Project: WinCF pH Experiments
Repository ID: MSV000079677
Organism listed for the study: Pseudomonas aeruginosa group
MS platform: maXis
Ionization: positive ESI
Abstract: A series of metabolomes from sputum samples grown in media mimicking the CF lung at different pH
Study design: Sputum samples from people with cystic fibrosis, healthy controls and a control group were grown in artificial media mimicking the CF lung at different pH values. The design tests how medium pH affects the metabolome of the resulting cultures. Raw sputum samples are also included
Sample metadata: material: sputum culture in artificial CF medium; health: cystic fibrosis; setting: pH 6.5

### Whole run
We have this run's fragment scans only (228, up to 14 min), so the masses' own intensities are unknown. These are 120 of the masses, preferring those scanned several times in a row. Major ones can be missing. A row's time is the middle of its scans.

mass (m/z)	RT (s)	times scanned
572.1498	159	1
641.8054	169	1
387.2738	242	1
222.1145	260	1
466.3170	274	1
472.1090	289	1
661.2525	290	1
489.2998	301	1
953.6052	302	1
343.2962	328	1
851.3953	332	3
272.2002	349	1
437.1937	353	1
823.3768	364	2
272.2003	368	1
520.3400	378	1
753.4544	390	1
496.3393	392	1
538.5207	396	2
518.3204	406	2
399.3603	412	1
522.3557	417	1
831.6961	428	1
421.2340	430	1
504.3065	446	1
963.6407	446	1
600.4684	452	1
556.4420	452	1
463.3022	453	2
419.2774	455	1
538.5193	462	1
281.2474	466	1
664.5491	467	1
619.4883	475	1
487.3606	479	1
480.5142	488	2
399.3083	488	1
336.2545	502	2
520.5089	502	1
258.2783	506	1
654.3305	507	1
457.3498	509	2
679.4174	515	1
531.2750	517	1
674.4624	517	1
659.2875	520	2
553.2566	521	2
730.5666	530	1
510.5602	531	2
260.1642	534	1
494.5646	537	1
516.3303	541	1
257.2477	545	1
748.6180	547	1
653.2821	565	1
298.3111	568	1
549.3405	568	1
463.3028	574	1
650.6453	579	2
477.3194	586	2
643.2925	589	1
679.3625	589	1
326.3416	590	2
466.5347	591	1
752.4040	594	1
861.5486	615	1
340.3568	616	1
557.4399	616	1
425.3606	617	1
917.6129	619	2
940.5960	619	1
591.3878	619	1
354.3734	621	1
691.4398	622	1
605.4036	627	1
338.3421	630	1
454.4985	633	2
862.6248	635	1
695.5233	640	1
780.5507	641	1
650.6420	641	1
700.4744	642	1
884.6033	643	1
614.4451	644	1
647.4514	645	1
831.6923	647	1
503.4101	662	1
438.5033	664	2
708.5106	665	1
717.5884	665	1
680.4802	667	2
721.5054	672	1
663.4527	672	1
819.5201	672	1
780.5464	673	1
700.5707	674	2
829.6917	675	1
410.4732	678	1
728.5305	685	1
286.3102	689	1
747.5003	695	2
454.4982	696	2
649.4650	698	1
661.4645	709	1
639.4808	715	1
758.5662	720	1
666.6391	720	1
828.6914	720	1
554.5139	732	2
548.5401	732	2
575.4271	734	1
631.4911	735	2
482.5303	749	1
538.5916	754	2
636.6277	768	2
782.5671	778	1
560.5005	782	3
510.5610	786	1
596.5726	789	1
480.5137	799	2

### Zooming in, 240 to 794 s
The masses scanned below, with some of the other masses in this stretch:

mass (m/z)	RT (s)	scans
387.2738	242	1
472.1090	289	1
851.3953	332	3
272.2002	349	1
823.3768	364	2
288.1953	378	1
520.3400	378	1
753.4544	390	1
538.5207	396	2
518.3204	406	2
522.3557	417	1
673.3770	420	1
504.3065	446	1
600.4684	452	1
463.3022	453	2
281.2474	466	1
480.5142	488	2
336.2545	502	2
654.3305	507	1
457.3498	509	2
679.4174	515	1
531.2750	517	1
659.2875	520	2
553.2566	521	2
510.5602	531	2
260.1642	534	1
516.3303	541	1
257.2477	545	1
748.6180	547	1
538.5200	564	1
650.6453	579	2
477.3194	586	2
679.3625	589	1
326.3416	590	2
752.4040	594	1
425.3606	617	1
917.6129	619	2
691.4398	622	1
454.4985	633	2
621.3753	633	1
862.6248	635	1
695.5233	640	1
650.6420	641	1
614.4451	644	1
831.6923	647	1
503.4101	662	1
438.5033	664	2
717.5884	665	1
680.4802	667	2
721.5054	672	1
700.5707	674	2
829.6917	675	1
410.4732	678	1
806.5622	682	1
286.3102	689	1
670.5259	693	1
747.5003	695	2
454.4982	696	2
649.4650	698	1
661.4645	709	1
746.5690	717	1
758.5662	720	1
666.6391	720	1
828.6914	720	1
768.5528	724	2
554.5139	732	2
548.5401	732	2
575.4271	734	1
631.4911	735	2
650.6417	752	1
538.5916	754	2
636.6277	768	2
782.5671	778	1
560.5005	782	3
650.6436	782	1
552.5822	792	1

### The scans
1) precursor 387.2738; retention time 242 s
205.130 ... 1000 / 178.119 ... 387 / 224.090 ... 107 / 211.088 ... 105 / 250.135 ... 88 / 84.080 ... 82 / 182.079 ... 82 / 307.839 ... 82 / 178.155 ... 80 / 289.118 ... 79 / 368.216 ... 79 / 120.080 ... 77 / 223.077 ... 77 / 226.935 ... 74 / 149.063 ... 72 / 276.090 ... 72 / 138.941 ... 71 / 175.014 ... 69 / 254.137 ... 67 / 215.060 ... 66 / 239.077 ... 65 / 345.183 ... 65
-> Composition C20H36N4NaO2+; not identified further. A better scan would help confirm this.
Peaks: 120.080: C8H10N+ | 178.119: C9H17NNaO+ | 178.155: C7H20N3O2+ | 205.130: C10H18N2NaO+

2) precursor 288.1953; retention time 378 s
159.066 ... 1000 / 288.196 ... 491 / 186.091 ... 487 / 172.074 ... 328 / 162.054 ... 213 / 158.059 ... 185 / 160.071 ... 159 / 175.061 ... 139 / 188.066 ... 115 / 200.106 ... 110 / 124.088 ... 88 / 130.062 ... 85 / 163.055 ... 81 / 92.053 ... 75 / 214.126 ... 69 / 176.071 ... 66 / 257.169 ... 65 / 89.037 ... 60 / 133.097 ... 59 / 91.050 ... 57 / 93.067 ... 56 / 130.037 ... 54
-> Composition C18H26NO2+; not identified further. A better scan would help confirm this.

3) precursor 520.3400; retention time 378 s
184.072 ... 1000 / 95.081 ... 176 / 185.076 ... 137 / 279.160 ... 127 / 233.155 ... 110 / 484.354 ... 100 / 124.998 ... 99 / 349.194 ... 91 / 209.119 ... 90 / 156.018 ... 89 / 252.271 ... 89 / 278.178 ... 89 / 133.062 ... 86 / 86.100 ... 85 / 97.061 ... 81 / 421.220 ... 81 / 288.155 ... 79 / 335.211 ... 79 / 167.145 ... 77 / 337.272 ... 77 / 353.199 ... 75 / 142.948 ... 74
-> Composition C26H51NO7P+; not identified further. Likely class: Glycerophospholipids.
Peaks: 233.155: C15H21O2+ | 279.160: C16H23O4+ | 288.155: C10H27NO6P+ | 337.272: C21H37O3+

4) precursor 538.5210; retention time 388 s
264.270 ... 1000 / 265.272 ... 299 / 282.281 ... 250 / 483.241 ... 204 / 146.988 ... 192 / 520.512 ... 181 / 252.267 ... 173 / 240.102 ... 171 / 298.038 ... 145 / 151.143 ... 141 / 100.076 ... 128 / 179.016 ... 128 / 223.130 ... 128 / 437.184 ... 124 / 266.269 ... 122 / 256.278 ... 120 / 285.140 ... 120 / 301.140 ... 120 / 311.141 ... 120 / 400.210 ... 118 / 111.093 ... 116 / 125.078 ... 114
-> Level 3: Cer 18:1;O2/16:0 | C34H67NO3 | [M+H]+.
Peaks: 100.076: C5H10NO+ | 252.267: C17H34N+ | 264.270: C18H34N+

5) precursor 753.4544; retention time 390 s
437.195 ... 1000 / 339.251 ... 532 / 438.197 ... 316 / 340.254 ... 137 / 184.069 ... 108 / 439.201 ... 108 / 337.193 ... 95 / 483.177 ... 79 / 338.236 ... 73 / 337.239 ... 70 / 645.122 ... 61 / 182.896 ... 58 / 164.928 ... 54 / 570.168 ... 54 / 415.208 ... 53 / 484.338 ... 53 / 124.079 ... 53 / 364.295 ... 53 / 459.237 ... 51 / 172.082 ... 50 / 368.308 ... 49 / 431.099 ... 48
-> Best ion formula, uncertain: C42H66NaO10+.
Peaks: 337.239: C20H33O4+ | 437.195: C24H30NaO6+

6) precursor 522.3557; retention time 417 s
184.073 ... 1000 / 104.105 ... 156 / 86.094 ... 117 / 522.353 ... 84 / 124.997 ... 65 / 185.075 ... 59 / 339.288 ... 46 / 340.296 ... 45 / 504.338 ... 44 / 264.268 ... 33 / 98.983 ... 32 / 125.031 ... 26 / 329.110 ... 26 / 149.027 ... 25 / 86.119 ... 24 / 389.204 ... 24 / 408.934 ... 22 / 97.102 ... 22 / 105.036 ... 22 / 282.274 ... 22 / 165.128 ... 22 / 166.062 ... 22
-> Composition C26H53NO7P+; not identified further. Likely class: Glycerophospholipids.
Peaks: 339.288: C21H39O3+ | 522.353: C26H53NO7P+ precursor

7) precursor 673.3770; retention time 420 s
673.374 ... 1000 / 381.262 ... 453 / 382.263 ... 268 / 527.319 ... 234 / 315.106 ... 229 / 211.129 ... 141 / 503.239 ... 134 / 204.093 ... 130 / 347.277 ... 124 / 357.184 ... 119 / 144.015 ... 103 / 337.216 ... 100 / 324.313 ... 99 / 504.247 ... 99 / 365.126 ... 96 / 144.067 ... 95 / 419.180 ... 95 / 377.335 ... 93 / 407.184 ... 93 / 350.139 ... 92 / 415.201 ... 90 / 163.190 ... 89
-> Composition C32H58NaO13+; not identified further. A better scan would help confirm this.

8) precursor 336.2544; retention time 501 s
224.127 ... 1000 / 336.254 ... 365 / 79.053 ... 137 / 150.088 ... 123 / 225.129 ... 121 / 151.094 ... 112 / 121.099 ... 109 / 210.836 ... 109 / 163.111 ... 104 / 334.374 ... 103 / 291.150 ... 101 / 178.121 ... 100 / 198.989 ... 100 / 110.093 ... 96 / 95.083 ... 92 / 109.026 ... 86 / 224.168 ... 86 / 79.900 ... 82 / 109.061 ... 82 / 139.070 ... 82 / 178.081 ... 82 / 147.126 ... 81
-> Composition C20H34NO3+; not identified further.
Peaks: 79.053: C6H7+ | 163.111: C11H15O+ | 224.127: C12H18NO3+ | 336.254: C20H34NO3+ precursor

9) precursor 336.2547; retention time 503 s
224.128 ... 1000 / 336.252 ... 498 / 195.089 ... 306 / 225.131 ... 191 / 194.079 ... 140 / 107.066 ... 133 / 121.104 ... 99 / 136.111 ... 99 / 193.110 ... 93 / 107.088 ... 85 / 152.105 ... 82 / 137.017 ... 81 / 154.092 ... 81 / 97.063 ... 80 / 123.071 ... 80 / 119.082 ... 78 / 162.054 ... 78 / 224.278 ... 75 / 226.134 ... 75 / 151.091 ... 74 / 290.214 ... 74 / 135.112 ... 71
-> Composition C20H34NO3+; not identified further.
Peaks: 136.111: C9H14N+ | 162.054: C9H8NO2+ | 195.089: C10H13NO3+• | 224.128: C12H18NO3+ | 336.252: C20H34NO3+ precursor

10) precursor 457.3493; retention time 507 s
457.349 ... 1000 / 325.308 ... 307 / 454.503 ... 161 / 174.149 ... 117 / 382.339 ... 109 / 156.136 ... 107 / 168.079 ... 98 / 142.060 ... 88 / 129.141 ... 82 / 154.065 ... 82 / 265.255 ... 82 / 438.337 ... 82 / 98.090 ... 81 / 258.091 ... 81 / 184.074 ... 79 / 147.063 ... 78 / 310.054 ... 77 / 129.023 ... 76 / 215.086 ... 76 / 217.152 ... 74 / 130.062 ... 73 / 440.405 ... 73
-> Precursor loses C5H8O4 to 325.308. Small ions: 142.060 C5H8N3O2+.

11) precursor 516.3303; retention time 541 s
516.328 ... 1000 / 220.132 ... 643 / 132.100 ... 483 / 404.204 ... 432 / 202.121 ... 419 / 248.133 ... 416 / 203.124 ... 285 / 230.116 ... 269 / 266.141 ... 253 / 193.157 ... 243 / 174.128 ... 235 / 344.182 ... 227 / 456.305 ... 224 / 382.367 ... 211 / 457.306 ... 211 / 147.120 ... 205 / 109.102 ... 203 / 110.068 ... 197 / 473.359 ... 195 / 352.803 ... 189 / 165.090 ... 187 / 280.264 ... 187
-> Best ion formula, uncertain: C28H47NNaO6+. A better scan would help confirm this.

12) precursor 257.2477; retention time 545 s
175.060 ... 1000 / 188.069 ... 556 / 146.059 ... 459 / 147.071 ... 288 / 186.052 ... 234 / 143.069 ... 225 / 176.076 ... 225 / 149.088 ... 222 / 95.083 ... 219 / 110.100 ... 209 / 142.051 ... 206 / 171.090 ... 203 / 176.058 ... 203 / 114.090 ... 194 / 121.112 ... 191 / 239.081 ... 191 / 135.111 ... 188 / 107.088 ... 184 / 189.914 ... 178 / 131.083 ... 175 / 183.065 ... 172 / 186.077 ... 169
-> Best ion formula, uncertain: C16H33O2+. Some main peaks are unassigned, so the spectrum may be mixed.

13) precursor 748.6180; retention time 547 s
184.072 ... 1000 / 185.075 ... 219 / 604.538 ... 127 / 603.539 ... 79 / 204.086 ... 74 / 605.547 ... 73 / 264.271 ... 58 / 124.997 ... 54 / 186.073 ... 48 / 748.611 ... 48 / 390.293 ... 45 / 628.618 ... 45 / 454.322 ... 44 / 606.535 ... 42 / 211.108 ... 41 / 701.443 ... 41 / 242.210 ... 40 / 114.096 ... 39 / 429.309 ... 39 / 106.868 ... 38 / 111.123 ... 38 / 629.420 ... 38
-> [M+H]+ of PC O-34:0, C42H86NO7P (rule-based lipid annotation).
Peaks: 242.210: C14H28NO2+ | 604.538: C35H75NO4P+ | 605.547: C39H73O4+

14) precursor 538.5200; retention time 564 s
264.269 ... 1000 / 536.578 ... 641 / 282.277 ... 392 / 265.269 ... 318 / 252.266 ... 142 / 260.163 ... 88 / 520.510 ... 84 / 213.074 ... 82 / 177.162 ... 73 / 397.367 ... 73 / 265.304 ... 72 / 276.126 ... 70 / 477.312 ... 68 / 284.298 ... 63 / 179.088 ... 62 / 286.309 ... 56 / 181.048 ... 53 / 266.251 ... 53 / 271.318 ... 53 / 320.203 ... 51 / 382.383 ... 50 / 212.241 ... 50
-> [M+H]+ of Cer 18:1;O2/16:0, C34H67NO3 (rule-based lipid annotation). Double-bond positions are not determined.
Peaks: 264.269: C18H34N+ | 282.277: C18H36NO+ | 286.309: C18H40NO+ | 397.367: C25H49O3+ | 520.510: C34H66NO2+

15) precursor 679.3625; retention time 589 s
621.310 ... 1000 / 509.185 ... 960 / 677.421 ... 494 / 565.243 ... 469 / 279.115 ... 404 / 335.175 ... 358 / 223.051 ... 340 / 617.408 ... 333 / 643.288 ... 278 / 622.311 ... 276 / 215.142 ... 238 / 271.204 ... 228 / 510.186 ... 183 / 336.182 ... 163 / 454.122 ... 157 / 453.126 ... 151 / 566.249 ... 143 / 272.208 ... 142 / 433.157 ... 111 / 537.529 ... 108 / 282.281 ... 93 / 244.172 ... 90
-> Unknown.

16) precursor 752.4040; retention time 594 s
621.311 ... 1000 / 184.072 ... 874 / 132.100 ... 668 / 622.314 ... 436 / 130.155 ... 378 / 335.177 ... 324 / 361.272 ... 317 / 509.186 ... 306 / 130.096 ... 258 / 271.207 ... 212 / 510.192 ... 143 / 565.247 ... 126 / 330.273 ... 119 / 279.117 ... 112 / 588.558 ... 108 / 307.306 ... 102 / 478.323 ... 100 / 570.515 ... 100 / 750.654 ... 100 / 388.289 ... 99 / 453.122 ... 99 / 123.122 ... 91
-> Formula only (level 4): C41H50FN9O4, [M+H]+.
Peaks: 271.207: C16H28FO2+ | 510.192: C29H25FN5O3+

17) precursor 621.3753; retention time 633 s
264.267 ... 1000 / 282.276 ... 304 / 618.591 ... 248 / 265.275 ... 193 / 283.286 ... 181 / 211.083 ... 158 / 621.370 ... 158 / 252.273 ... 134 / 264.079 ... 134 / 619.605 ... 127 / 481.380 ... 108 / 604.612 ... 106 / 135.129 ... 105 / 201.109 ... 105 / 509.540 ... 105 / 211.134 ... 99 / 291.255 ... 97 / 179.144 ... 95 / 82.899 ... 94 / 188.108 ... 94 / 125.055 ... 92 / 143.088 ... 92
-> No annotation.

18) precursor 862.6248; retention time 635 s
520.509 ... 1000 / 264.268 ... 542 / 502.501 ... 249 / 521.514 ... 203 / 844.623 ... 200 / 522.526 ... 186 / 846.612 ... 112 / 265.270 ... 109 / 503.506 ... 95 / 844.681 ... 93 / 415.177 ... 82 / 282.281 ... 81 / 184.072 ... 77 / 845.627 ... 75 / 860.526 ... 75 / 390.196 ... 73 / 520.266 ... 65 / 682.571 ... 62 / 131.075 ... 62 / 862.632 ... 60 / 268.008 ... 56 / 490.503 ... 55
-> [M+H]+ of C46H87NO13. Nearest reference: Hex2Cer 18:1;O2/16:0; the fit is partial.
Peaks: 264.268: C18H34N+ | 502.501: C34H64NO+ | 520.509: C34H66NO2+ | 862.632: C46H88NO13+ precursor

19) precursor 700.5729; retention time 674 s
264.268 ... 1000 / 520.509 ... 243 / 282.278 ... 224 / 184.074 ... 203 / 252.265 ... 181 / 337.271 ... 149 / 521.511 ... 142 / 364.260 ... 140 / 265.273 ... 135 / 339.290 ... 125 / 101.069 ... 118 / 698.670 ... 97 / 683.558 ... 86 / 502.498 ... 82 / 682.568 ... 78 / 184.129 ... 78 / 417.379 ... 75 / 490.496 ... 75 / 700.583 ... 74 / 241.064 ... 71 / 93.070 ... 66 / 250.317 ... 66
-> The fragments point to hexosylceramide: HexCer 18:1;O2/16:0, C40H77NO8, [M+H]+.
Peaks: 93.070: C7H9+ | 264.268: C18H34N+ | 282.278: C18H36NO+ | 337.271: C21H37O3+ | 339.290: C21H39O3+ | 364.260: C22H36O4+• | 490.496: C33H64NO+ | 502.498: C34H64NO+ | 520.509: C34H66NO2+ | 521.511: C38H65+

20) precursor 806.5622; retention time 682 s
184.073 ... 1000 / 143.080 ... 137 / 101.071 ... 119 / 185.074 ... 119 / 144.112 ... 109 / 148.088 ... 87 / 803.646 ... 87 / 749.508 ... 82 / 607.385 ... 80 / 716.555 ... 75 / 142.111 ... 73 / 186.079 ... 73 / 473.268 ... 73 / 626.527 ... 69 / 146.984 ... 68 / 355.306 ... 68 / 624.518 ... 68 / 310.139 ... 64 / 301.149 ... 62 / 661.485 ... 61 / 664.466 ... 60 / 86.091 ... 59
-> Small ions: 144.112 C6H14N3O+, 101.071 C4H9N2O+.

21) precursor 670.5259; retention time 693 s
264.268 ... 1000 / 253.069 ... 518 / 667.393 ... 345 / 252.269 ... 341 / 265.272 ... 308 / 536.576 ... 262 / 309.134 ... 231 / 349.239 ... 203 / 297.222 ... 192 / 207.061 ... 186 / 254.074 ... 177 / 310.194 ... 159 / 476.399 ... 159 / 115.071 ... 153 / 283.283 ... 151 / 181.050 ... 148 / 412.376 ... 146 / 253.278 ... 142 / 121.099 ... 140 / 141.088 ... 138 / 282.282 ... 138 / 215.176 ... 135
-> hexosylceramide; HexCer 18:1;O2/14:1; C38H71NO8; [M+H]+. Double-bond positions are not determined.
Peaks: 181.050: C9H9O4+ | 252.269: C17H34N+ | 253.069: C12H13O6+ | 264.268: C18H34N+ | 297.222: C21H29O+ | 309.134: C16H21O6+ | 310.194: C21H26O2+• | 412.376: C25H50NO3+

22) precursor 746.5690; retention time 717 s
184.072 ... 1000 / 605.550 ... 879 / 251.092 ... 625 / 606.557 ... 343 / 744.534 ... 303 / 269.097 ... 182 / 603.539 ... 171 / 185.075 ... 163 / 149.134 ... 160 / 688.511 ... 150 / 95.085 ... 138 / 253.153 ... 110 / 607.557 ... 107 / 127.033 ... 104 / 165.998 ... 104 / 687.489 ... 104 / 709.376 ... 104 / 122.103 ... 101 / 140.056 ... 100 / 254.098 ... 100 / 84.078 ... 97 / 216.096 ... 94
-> Composition C41H81NO8P+; not identified further. Likely class: Glycerophospholipids.
Peaks: 95.085: C7H11+ | 140.056: C3H10NO5+ | 251.092: C13H15O5+ | 605.550: C39H73O4+ | 606.557: C35H77NO4P+

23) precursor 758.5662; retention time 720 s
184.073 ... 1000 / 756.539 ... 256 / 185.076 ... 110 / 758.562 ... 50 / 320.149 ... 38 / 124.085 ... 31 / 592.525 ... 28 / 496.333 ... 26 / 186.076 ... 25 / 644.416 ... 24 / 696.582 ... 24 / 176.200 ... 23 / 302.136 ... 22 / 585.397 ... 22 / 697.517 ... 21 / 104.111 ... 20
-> Fragments are those of a phosphatidylcholine. Mass fits PC 34:2, C42H80NO8P, as [M+H]+.

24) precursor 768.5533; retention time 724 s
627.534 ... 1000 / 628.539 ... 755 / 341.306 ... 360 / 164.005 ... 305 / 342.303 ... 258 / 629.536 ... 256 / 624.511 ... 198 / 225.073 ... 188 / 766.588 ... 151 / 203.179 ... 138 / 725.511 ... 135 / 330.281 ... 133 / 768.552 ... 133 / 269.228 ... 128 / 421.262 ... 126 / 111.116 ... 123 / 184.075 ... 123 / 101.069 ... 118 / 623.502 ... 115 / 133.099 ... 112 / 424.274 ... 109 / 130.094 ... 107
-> Composition C43H79NO8P+; not identified further. Likely class: Glycerophospholipids.
Peaks: 203.179: C15H23+ | 330.281: C22H36NO+ | 341.306: C21H41O3+ | 421.262: C27H35NO3+• | 424.274: C24H41O4P+• | 624.511: C37H71NO4P+ | 627.534: C41H71O4+ | 628.539: C37H75NO4P+ | 725.511: C41H74O8P+ | 768.552: C43H79NO8P+ precursor

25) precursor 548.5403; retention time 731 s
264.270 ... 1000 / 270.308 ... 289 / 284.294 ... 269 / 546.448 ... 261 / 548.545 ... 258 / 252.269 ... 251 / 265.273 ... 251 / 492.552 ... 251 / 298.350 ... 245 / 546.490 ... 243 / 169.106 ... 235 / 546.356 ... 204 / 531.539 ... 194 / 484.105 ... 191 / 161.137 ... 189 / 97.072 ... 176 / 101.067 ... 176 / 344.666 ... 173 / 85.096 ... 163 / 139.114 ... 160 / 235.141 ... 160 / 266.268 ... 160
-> [M+H-H2O]+ of Cer 18:1;O2/18:0, C36H71NO3 (rule-based lipid annotation).
Peaks: 252.269: C17H34N+ | 284.294: C18H38NO+ | 492.552: C34H70N+ | 548.545: C36H70NO2+ precursor

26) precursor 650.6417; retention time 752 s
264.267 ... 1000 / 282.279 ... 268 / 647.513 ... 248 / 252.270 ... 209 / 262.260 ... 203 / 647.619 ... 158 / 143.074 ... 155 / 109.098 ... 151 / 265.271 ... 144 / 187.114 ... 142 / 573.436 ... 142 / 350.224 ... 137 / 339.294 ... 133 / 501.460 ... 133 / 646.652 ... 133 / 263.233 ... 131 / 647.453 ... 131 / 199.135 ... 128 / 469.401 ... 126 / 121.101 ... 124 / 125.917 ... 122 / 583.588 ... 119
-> Lipid: Cer 18:1;O2/24:0 (C42H83NO3, [M+H]+). Double-bond positions are not determined.
Peaks: 121.101: C9H13+ | 252.270: C17H34N+ | 264.267: C18H34N+ | 282.279: C18H36NO+

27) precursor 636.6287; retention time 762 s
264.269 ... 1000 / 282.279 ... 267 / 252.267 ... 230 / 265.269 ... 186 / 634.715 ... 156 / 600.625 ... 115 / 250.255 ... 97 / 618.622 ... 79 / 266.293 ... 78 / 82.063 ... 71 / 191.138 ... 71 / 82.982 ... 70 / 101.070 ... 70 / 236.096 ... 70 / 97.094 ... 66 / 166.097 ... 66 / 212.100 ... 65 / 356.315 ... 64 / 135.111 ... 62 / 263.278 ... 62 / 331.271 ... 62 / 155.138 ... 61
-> Level 3: Cer 18:1;O2/23:0 | C41H81NO3 | [M+H]+. Double-bond positions are not determined.
Peaks: 252.267: C17H34N+ | 264.269: C18H34N+ | 282.279: C18H36NO+ | 356.315: C21H42NO3+ | 618.622: C41H80NO2+

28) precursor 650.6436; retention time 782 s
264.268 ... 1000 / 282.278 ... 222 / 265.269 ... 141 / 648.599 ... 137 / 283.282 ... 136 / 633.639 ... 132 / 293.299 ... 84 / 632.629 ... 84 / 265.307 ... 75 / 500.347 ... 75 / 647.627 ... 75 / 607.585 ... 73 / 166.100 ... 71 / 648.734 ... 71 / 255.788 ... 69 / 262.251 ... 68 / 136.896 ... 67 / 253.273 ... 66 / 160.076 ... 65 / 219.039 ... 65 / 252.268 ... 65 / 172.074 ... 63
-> Fragments are those of a ceramide. Mass fits Cer 18:1;O2/24:0, C42H83NO3, as [M+H]+.
Peaks: 252.268: C17H34N+ | 262.251: C18H32N+ | 264.268: C18H34N+ | 282.278: C18H36NO+

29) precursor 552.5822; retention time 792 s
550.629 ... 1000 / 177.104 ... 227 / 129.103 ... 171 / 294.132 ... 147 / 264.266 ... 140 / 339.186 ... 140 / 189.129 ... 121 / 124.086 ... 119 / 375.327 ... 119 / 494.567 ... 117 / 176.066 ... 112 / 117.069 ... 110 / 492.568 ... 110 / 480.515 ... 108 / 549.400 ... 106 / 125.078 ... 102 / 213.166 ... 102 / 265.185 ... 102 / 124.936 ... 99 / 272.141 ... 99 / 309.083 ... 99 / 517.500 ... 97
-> Small ions: 129.103 C6H13N2O+, 124.086 C6H10N3+, 117.069 C9H9+.

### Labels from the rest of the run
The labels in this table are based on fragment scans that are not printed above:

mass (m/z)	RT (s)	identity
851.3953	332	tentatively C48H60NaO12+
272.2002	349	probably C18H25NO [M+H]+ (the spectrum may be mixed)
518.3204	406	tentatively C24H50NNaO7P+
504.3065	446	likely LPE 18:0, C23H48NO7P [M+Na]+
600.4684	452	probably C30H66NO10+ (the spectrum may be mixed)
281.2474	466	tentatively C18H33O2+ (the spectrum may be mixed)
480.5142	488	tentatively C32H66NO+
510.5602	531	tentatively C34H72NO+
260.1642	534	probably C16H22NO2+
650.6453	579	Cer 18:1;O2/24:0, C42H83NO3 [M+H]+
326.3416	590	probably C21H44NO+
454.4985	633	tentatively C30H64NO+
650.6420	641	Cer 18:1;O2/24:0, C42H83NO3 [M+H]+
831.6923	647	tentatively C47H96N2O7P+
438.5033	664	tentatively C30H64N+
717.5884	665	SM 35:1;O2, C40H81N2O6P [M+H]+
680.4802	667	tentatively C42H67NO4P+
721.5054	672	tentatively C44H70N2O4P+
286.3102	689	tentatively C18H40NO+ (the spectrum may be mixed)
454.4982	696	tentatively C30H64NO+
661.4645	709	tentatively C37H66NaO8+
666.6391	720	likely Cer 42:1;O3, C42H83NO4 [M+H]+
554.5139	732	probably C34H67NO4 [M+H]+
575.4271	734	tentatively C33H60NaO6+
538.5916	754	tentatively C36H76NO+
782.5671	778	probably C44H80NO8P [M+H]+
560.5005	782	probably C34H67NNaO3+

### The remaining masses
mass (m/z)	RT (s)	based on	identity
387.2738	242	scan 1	probably C20H36N4NaO2+
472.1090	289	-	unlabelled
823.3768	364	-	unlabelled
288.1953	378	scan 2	probably C18H26NO2+
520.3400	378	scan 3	C26H51NO7P+
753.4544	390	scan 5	tentatively C42H66NaO10+
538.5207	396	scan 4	Cer 18:1;O2/16:0, C34H67NO3 [M+H]+
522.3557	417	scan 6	C26H53NO7P+
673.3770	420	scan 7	probably C32H58NaO13+
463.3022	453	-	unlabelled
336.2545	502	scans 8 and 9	C20H34NO3+
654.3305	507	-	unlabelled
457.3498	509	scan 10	unlabelled
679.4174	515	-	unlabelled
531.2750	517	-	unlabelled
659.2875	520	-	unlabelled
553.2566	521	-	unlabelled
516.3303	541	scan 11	tentatively C28H47NNaO6+
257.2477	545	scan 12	tentatively C16H33O2+ (the spectrum may be mixed)
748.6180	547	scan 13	PC O-34:0, C42H86NO7P [M+H]+
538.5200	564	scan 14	Cer 18:1;O2/16:0, C34H67NO3 [M+H]+
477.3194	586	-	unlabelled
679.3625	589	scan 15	unlabelled
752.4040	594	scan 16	probably C41H50FN9O4 [M+H]+
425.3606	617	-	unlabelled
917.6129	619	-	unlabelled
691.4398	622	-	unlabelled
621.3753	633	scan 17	unlabelled
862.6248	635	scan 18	tentatively Hex2Cer 18:1;O2/16:0 or an isomer, C46H87NO13 [M+H]+
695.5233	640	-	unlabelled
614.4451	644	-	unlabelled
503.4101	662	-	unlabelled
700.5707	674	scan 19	HexCer 18:1;O2/16:0, C40H77NO8 [M+H]+
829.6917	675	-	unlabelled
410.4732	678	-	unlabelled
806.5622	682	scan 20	unlabelled
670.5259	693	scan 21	HexCer 18:1;O2/14:1, C38H71NO8 [M+H]+
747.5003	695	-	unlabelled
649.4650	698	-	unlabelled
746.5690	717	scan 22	C41H81NO8P+
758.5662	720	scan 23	PC 34:2, C42H80NO8P [M+H]+
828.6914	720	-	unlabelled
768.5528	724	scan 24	C43H79NO8P+
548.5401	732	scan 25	Cer 18:1;O2/18:0, C36H71NO3 [M+H-H2O]+
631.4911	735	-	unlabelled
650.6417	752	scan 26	Cer 18:1;O2/24:0, C42H83NO3 [M+H]+
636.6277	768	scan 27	Cer 18:1;O2/23:0, C41H81NO3 [M+H]+
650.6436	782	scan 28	Cer 18:1;O2/24:0, C42H83NO3 [M+H]+
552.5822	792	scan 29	unlabelled